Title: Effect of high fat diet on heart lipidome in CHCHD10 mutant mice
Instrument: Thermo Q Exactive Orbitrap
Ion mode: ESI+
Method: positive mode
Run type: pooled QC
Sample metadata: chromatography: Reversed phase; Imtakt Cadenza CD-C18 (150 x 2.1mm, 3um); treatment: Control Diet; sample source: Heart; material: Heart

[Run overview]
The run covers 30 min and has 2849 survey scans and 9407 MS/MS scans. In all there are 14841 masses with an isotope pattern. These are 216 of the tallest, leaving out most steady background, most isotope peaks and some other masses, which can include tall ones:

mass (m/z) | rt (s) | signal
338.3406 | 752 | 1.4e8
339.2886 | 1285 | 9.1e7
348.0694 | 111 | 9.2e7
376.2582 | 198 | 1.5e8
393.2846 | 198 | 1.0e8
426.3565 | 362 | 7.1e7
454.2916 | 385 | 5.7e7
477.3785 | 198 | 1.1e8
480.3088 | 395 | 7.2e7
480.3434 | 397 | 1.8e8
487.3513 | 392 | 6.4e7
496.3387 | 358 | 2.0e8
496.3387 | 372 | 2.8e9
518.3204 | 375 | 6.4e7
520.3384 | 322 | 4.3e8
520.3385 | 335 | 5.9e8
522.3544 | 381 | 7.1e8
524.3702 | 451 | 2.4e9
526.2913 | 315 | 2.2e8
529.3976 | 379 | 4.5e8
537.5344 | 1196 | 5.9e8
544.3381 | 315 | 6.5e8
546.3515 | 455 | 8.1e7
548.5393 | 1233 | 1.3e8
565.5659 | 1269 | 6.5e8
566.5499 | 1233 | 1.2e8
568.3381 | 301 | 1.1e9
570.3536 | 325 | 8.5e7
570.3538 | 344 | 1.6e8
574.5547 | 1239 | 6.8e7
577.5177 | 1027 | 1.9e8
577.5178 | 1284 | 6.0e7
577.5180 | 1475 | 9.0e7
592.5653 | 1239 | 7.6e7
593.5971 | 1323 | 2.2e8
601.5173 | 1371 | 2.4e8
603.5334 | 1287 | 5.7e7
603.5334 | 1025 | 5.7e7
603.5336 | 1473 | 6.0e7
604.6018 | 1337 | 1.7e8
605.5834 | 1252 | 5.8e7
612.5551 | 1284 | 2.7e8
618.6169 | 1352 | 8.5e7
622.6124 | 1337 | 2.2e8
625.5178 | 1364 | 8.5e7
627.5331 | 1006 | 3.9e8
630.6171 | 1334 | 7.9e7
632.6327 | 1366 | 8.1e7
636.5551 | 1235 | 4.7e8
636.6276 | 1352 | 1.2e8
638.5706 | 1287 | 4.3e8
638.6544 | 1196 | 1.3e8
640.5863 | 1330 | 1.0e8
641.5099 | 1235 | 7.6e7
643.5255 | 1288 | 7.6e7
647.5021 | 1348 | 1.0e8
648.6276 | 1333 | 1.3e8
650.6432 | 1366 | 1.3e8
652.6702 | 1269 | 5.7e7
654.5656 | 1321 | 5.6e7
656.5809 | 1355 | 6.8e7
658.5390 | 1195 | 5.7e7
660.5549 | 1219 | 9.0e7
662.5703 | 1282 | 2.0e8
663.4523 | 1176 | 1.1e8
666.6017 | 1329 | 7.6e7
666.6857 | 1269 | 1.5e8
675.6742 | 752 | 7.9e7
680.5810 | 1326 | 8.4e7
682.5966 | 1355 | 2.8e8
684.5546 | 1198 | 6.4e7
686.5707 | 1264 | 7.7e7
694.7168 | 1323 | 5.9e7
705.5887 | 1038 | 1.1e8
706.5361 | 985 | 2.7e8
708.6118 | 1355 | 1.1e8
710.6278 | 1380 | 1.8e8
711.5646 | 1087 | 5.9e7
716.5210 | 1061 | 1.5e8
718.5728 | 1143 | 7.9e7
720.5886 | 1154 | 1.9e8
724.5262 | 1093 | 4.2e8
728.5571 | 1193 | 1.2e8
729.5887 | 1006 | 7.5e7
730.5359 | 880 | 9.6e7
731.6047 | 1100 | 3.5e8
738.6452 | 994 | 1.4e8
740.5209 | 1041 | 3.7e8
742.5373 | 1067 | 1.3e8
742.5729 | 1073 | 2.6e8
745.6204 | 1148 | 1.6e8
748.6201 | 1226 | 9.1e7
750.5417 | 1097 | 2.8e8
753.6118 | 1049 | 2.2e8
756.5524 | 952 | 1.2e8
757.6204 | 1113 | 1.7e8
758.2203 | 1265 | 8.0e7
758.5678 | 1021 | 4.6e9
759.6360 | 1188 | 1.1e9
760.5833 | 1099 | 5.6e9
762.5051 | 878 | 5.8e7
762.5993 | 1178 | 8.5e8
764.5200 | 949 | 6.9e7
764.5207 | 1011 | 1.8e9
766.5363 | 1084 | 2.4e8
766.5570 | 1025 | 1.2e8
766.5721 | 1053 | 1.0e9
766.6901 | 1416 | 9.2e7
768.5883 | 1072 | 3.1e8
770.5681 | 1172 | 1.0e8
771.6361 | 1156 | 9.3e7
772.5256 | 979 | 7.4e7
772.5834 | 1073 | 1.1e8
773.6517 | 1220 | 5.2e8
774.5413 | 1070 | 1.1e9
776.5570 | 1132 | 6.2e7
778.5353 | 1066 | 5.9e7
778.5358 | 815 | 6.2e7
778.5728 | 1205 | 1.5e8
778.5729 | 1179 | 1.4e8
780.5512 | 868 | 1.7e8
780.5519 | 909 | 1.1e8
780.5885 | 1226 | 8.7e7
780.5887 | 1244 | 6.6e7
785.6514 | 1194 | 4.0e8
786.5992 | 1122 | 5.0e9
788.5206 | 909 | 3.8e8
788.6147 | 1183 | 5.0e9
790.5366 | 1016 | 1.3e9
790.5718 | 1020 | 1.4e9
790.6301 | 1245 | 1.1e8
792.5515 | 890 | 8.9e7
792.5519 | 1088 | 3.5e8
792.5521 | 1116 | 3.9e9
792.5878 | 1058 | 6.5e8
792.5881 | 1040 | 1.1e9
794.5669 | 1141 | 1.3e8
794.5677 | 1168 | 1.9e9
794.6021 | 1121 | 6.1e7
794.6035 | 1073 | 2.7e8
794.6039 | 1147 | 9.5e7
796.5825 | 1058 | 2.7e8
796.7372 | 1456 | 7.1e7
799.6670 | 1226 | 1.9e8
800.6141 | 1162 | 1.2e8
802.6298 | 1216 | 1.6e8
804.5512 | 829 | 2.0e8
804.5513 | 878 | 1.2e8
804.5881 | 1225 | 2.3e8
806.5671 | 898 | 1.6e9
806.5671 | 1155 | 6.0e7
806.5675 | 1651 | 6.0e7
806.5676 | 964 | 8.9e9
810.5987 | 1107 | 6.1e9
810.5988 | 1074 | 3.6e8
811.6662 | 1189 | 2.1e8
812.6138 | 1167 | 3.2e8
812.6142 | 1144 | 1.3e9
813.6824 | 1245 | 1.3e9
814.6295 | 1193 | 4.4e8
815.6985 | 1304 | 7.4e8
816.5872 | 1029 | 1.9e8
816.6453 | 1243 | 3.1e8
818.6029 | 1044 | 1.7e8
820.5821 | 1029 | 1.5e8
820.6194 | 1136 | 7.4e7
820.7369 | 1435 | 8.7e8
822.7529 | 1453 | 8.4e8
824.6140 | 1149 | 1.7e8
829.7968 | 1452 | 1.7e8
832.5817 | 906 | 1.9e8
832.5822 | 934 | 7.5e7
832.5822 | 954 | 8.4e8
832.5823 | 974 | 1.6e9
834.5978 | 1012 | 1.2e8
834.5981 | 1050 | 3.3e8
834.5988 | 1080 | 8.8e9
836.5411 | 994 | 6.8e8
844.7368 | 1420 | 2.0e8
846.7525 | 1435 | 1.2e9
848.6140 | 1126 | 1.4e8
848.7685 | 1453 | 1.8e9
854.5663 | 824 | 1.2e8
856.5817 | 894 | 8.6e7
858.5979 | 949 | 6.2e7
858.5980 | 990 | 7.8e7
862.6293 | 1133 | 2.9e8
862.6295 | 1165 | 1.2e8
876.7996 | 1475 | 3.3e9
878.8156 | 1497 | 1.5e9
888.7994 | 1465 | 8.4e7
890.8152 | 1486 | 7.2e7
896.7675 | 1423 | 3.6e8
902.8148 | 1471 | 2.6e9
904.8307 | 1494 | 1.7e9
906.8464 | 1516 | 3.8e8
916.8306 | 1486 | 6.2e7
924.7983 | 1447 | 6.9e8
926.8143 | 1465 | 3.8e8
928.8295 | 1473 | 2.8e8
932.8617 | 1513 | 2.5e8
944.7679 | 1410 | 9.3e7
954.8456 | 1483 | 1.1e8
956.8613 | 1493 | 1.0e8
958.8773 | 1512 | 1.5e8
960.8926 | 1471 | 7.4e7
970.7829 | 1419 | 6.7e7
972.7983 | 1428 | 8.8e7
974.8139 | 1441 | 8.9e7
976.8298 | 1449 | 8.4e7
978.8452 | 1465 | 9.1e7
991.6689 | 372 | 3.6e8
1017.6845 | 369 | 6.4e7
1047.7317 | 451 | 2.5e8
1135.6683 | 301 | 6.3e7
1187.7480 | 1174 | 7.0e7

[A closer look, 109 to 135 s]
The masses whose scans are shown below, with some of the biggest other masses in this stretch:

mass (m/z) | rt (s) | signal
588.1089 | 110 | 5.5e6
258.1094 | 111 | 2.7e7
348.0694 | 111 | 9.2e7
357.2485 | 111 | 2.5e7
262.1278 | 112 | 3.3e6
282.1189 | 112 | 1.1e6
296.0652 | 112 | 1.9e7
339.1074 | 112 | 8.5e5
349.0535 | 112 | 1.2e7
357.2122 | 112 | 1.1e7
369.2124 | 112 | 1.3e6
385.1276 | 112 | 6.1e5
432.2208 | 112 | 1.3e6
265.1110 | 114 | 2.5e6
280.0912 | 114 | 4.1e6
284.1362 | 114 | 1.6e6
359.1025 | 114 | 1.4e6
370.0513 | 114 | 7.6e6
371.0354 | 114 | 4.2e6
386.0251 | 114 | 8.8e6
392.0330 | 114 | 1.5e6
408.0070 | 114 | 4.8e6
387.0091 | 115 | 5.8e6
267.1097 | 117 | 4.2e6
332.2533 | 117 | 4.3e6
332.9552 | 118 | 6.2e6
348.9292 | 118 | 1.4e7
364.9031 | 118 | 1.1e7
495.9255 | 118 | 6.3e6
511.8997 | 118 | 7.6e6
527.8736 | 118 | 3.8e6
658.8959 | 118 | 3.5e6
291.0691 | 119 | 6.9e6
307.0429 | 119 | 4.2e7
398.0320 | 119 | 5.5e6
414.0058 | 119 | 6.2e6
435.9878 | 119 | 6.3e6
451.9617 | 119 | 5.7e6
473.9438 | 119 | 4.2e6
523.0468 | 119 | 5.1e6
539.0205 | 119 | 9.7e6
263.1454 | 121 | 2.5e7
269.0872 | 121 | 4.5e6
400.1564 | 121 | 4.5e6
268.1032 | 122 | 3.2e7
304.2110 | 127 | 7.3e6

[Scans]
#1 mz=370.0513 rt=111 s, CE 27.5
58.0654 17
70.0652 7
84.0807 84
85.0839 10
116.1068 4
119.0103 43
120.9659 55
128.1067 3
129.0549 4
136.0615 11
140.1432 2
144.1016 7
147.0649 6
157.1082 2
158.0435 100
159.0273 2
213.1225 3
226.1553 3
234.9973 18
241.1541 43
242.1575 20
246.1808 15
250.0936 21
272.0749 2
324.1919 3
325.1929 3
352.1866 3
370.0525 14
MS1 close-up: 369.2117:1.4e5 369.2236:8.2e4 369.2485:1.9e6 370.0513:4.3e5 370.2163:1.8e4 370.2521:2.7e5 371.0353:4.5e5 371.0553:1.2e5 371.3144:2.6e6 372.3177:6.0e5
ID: Tentatively adenosine 5'-monophosphate, Nc1ncnc2c1ncn2C1OC(COP(=O)(O)O)C(O)C1O or a related isomer (C10H14N5O7P, [M+Na]+). Confidence 0.57. Likely class: Purine nucleotides.
Fragment ions:
m/z 58.0654 C3H8N+
m/z 70.0652 C4H8N+
m/z 84.0807 C5H10N+
m/z 119.0103 C5H4NaO2+
m/z 136.0615 C5H6N5+
m/z 144.1016 C7H14NO2+
m/z 158.0435 C5H5N5Na+
m/z 370.0525 precursor
Possible structures for C10H14N5O7P [M+Na]+ (probability):
0.25 adenosine 5'-monophosphate, Nc1ncnc2c1ncn2C1OC(COP(=O)(O)O)C(O)C1O
0.04 3'-AMP, Nc1ncnc2c1ncn2C1OC(CO)C(OP(=O)(O)O)C1O
0.03 Alpha-adenosine monophosphate, Nc1ncnc2ncn(C3OC(COP(=O)(O)O)C(O)C3O)c12
0.68 something else

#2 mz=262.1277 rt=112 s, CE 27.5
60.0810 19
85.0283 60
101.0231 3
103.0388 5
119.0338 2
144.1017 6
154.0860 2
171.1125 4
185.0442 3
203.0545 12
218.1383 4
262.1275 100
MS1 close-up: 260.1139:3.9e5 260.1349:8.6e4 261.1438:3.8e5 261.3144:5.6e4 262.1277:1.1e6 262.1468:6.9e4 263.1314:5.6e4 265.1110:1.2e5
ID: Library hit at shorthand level: CAR 4:1;O2 | C11H19NO6 | [M+H]+. (acylcarnitine).
Fragment ions:
m/z 60.0810 C3H10N+
m/z 85.0283 C4H5O2+
m/z 101.0231 C4H5O3+
m/z 103.0388 C4H7O3+
m/z 144.1017 C7H14NO2+
m/z 185.0442 C8H9O5+
m/z 203.0545 C8H11O6+
m/z 262.1275 precursor

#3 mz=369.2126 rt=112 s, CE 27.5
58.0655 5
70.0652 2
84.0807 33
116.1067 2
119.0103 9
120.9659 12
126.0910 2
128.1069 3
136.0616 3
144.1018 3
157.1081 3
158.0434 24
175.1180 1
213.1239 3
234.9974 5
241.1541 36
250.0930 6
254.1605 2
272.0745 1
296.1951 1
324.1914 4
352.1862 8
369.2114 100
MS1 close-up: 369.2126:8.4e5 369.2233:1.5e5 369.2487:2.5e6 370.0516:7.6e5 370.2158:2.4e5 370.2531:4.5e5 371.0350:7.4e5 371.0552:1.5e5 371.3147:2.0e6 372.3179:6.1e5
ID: By mass alone: 157.1081 C6H13N4O+, 144.1018 C7H14NO2+, 136.0616 C5H6N5+, 128.1069 C7H14NO+, 126.0910 C7H12NO+, 116.1067 C6H14NO+, 84.0807 C5H10N+, 58.0655 C3H8N+. No formula scored well. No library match. The spectrum may be mixed.

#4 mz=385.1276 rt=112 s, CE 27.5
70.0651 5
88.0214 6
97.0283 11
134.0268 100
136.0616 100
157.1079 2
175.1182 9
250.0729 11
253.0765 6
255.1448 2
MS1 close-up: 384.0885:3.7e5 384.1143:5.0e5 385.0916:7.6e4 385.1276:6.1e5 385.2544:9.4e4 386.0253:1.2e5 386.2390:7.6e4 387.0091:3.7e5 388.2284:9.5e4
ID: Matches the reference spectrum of S-adenosylhomocysteine. Formula C14H20N6O5S, ion [M+H]+, structure Nc1ncnc2c1ncn2C1OC(CSCCC(N)C(=O)O)C(O)C1O. Class: Nucleosides, nucleotides, and analogues > 5-deoxyribonucleosides.
Fragment ions:
m/z 88.0214 C3H6NS+
m/z 97.0283 C5H5O2+
m/z 134.0268 C4H8NO2S+ (piece *SCCC(N)C(=O)O)
m/z 136.0616 C5H6N5+ protonated adenine

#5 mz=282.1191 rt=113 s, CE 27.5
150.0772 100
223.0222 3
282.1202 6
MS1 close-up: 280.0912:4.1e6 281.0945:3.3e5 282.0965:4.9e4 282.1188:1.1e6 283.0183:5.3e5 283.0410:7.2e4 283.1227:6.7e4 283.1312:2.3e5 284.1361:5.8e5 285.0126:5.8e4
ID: The ion is C11H16N5O4+. Confidence 0.99.
Fragment ions:
m/z 150.0772 C6H8N5+
m/z 282.1202 precursor

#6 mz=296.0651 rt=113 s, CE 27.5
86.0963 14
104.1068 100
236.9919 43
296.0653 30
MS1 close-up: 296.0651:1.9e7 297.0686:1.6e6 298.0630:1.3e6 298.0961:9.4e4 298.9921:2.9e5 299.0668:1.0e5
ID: C8H20NO6P, seen as [M+K]+; assigned to Glycero-3-phosphocholine, C[N+](C)(C)CCOP(=O)([O-])OCC(O)CO. Confidence 0.95. Likely class: Glycerophospholipids.
Fragment ions:
m/z 86.0963 C5H12N+
m/z 104.1068 C5H14NO+ choline
m/z 236.9919 C5H11KO6P+ (piece *CCOP(=O)([O-])OCC(O)CO)
m/z 296.0653 precursor
Possible structures for C8H20NO6P [M+K]+ (probability):
0.95 Glycero-3-phosphocholine, C[N+](C)(C)CCOP(=O)([O-])OCC(O)CO
0.05 something else

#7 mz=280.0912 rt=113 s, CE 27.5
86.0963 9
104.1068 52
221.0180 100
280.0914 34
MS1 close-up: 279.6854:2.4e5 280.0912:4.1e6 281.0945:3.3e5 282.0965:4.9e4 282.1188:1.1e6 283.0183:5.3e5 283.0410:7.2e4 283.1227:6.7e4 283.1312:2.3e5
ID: Elutes with scan 6, and together they fit one molecule, C8H20NO6P, as [M+K]+ there and [M+Na]+ here. C8H20NO6P, seen as [M+Na]+; assigned to Glycero-3-phosphocholine, C[N+](C)(C)CCOP(=O)([O-])OCC(O)CO. Confidence 0.98. Likely class: Glycerophospholipids.
Fragment ions:
m/z 86.0963 C5H12N+
m/z 104.1068 C5H14NO+ choline
m/z 221.0180 C5H11NaO6P+ (piece *CCOP(=O)([O-])OCC(O)CO)
m/z 280.0914 precursor
Possible structures for C8H20NO6P [M+Na]+ (probability):
0.98 Glycero-3-phosphocholine, C[N+](C)(C)CCOP(=O)([O-])OCC(O)CO
0.02 something else

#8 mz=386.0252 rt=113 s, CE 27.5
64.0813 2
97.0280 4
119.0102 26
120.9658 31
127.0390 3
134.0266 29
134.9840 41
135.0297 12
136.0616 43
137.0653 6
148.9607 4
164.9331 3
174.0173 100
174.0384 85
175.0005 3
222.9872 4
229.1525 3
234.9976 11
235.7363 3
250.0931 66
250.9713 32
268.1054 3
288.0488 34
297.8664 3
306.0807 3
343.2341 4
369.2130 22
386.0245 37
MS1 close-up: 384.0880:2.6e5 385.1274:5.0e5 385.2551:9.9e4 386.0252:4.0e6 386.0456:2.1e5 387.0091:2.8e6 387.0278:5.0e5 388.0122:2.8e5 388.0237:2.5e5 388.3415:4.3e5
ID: Appears at about the same time as scan 1, and together they fit one molecule, C10H14N5O7P, as [M+Na]+ there and [M+K]+ here. Likely adenosine 5'-monophosphate, Nc1ncnc2c1ncn2C1OC(COP(=O)(O)O)C(O)C1O or a close isomer (C10H14N5O7P, [M+K]+). Confidence 0.73.
Fragment ions:
m/z 97.0280 C5H5O2+
m/z 136.0616 C5H6N5+
m/z 250.9713 C5H9KO7P+
m/z 386.0245 precursor
Possible structures for C10H14N5O7P [M+K]+ (probability):
0.40 adenosine 5'-monophosphate, Nc1ncnc2c1ncn2C1OC(COP(=O)(O)O)C(O)C1O
0.60 something else

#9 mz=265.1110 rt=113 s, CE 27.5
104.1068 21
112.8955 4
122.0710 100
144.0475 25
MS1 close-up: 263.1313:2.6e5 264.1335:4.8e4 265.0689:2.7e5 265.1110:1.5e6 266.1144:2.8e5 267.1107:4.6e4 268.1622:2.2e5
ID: The ion is C12H17N4OS+. Confidence 1.00. Likely class: Diazines.
Fragment ions:
m/z 122.0710 C6H8N3+
m/z 144.0475 C6H10NOS+

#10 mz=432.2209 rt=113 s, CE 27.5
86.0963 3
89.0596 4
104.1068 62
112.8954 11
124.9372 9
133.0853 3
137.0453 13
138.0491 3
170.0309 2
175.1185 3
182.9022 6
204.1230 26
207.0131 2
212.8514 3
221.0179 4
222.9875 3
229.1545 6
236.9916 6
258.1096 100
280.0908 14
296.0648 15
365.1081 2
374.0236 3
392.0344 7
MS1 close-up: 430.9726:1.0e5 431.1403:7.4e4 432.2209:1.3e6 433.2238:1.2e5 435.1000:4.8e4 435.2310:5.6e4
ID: By mass alone: 137.0453 C5H5N4O+, 104.1068 C5H14NO+. No formula scored well. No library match.

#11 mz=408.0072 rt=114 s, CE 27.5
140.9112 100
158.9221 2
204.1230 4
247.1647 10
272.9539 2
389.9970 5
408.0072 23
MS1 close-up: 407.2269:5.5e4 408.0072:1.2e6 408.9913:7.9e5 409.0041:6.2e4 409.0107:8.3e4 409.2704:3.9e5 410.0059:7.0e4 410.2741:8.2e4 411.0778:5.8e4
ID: Tentative composition C10H13KN5NaO7P+. Another ion of the same compound would help confirm this. Much of the strong signal is not assigned to this ion.

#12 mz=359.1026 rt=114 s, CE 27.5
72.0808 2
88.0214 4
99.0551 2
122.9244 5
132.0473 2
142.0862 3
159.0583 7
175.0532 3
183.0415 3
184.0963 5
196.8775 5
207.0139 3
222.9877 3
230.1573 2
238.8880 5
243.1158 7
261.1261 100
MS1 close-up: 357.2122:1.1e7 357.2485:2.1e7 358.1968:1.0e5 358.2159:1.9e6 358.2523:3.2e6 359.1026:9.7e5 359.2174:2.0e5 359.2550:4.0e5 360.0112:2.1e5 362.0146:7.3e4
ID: [M+H]+ of C11H23N2O7PS, probably Phosphopantetheine, CC(C)(COP(=O)(O)O)C(O)C(=O)NCCC(=O)NCCS. Confidence 0.77.
Fragment ions:
m/z 88.0214 C3H6NS+
m/z 159.0583 C6H11N2OS+
m/z 184.0963 C9H14NO3+
m/z 261.1261 C11H21N2O3S+ (piece *CC(C)(C)C(O)C(=O)NCCC(=O)NCCS)
Possible structures for C11H23N2O7PS [M+H]+ (probability):
0.77 Phosphopantetheine, CC(C)(COP(=O)(O)O)C(O)C(=O)NCCC(=O)NCCS
0.23 something else

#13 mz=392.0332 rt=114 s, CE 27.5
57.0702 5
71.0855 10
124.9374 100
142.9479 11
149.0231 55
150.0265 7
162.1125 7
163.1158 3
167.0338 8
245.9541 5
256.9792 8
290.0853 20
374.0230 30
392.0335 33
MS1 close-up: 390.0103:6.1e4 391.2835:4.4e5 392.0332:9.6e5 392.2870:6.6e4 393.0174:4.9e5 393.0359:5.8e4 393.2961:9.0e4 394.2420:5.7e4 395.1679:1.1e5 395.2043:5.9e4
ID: Comes out with scan 8, and the two masses fit one molecule, C10H14N5O7P, as [M+K]+ there and [M+2Na-H]+ here. Going by this scan only: Precursor loses H2O to 374.0230. By mass alone: 162.1125 C7H16NO3+, 71.0855 C5H11+, 57.0702 C4H9+. No formula scored well. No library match.

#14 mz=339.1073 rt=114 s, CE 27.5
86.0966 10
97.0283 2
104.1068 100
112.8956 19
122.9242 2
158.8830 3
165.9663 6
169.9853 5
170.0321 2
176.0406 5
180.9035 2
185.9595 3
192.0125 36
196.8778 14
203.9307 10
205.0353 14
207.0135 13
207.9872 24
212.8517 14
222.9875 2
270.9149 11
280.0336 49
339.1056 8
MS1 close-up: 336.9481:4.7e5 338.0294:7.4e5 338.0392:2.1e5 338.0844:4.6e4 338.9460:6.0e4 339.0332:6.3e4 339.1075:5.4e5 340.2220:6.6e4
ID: Precursor loses C3H9N to 280.0336. By mass alone: 104.1068 C5H14NO+, 86.0966 C5H12N+. No formula scored well. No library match.

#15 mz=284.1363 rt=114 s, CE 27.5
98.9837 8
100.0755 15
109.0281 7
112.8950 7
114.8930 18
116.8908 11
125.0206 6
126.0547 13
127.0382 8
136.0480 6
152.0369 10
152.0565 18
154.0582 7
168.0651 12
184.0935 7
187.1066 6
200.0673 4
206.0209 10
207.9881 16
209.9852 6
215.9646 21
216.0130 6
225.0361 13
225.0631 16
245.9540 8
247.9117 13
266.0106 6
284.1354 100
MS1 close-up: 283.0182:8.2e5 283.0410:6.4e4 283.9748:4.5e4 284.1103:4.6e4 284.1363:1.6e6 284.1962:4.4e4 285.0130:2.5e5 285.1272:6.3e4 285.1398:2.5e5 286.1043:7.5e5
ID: Precursor loses C3H9N to 225.0631. By mass alone: 126.0547 C6H8NO2+, 109.0281 C6H5O2+, 100.0755 C5H10NO+. No formula scored well. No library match.

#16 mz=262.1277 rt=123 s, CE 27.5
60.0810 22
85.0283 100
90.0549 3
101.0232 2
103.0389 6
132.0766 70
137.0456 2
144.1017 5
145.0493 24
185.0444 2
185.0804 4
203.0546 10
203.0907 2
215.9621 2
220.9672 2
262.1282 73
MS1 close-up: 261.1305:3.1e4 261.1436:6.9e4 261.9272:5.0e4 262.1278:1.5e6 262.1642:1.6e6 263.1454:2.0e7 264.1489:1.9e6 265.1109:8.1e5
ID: Ion C11H20NO6+, likely [M+H]+ of C11H19NO6; structure open. Confidence 0.89. Likely class: Fatty Acyls. The spectrum may be mixed.
Fragment ions:
m/z 60.0810 C3H10N+
m/z 85.0283 C4H5O2+
m/z 103.0389 C4H7O3+
m/z 144.1017 C7H14NO2+
m/z 145.0493 C6H9O4+
m/z 185.0804 C9H13O4+
m/z 203.0546 C8H11O6+
m/z 262.1282 precursor

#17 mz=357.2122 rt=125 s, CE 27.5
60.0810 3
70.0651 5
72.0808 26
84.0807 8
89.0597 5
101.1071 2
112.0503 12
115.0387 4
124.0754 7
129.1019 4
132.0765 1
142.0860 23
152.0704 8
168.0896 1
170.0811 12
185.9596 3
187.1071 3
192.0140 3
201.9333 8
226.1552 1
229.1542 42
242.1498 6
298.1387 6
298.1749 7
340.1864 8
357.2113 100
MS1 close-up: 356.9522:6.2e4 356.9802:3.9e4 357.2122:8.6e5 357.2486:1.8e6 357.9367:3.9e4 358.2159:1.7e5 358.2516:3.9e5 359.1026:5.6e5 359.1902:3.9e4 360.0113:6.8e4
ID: Tentative composition C16H29N4O5+. Confidence 0.65. The spectrum may be mixed.
Fragment ions:
m/z 60.0810 C3H10N+
m/z 70.0651 C4H8N+
m/z 72.0808 C4H10N+
m/z 84.0807 C5H10N+
m/z 89.0597 C4H9O2+
m/z 112.0503 C4H6N3O+
m/z 115.0387 C5H7O3+
m/z 124.0754 C7H10NO+
m/z 129.1019 C6H13N2O+
m/z 142.0860 C7H12NO2+
m/z 152.0704 C8H10NO2+
m/z 170.0811 C8H12NO3+
m/z 187.1071 C8H15N2O3+
m/z 229.1542 C11H21N2O3+
m/z 242.1498 C11H20N3O3+
m/z 298.1387 C13H20N3O5+
m/z 298.1749 C14H24N3O4+
m/z 340.1864 C16H26N3O5+
m/z 357.2113 precursor

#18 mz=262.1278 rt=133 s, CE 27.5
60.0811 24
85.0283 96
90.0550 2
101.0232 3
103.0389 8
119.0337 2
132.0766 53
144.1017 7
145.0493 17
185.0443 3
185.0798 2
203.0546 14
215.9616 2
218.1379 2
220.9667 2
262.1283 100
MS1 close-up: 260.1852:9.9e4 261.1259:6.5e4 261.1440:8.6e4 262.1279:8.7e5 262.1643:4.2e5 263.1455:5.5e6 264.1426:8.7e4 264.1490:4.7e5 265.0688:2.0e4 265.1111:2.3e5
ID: Lipid: CAR 4:1;O2 (C11H19NO6, [M+H]+). The places of the oxygens and of any double bond are not determined.
Fragment ions:
m/z 60.0811 C3H10N+
m/z 85.0283 C4H5O2+
m/z 103.0389 C4H7O3+
m/z 144.1017 C7H14NO2+
m/z 145.0493 C6H9O4+
m/z 203.0546 C8H11O6+
m/z 262.1283 precursor

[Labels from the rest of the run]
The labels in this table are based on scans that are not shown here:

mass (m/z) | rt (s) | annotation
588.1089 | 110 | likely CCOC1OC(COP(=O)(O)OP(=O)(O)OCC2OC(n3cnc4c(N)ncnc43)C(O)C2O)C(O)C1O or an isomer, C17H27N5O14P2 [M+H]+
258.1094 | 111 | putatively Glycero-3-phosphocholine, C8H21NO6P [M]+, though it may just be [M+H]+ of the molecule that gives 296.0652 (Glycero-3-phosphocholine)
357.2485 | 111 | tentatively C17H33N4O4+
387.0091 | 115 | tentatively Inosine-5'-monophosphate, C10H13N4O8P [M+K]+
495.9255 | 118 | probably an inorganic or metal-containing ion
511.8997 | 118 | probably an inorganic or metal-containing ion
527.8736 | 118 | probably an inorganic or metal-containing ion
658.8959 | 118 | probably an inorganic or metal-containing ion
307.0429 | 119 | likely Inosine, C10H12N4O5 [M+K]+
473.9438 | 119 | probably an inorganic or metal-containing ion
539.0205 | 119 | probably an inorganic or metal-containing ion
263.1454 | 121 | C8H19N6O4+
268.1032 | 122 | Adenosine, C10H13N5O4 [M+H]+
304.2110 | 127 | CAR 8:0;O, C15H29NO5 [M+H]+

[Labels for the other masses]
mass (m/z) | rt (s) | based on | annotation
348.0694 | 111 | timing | probably [M+H]+ of the molecule that gives 386.0251 (likely adenosine 5'-monophosphate or an isomer)
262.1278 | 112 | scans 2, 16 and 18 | putatively CAR 4:1;O2, C11H19NO6 [M+H]+
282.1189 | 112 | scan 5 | C11H16N5O4+
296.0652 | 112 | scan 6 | Glycero-3-phosphocholine, C8H20NO6P [M+K]+
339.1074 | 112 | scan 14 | unknown
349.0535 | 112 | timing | probably [M+H]+ of the molecule that gives 387.0091 (tentatively Inosine-5'-monophosphate)
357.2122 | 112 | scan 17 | tentatively C16H29N4O5+ (the spectrum may be mixed)
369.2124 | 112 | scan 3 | unknown
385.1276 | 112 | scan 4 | putatively S-adenosylhomocysteine, C14H20N6O5S [M+H]+
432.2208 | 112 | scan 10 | unknown
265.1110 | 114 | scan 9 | C12H17N4OS+
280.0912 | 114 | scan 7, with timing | probably [M+Na]+ of the molecule that gives 296.0652 (Glycero-3-phosphocholine)
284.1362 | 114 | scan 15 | unknown
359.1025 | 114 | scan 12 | likely Phosphopantetheine, C11H23N2O7PS [M+H]+
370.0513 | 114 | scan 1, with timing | probably [M+Na]+ of the molecule that gives 386.0251 (likely adenosine 5'-monophosphate or an isomer)
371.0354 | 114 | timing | probably [M+Na]+ of the molecule that gives 387.0091 (tentatively Inosine-5'-monophosphate)
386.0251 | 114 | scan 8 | likely adenosine 5'-monophosphate or an isomer, C10H14N5O7P [M+K]+
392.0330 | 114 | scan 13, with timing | probably [M+2Na-H]+ of the molecule that gives 386.0251 (likely adenosine 5'-monophosphate or an isomer)
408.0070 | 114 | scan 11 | tentatively C10H13KN5NaO7P+ (the spectrum may be mixed)
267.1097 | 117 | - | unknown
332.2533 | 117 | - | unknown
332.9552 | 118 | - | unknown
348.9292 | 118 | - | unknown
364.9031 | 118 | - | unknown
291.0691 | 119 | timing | probably [M+Na]+ of the molecule that gives 307.0429 (likely Inosine)
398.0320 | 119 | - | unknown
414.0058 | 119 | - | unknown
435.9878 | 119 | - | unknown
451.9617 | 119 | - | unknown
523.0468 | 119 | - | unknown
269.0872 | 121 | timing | probably [M+H]+ of the molecule that gives 307.0429 (likely Inosine)
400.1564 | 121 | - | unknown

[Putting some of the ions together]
- At 112 s, 2 masses probably come from one molecule, Glycero-3-phosphocholine (C8H20NO6P): 296.0652 [M+K]+ and 280.0912 [M+Na]+.
- At 114 s, 4 masses probably come from one molecule, likely adenosine 5'-monophosphate or an isomer (C10H14N5O7P): 386.0251 [M+K]+, 348.0694 [M+H]+, 370.0513 [M+Na]+ and 392.0330 [M+2Na-H]+.
- At 115 s, 3 masses probably come from one molecule, tentatively Inosine-5'-monophosphate (C10H13N4O8P): 387.0091 [M+K]+, 349.0535 [M+H]+ and 371.0354 [M+Na]+.
- At 119 s, 3 masses probably come from one molecule, likely Inosine (C10H12N4O5): 307.0429 [M+K]+, 269.0872 [M+H]+ and 291.0691 [M+Na]+.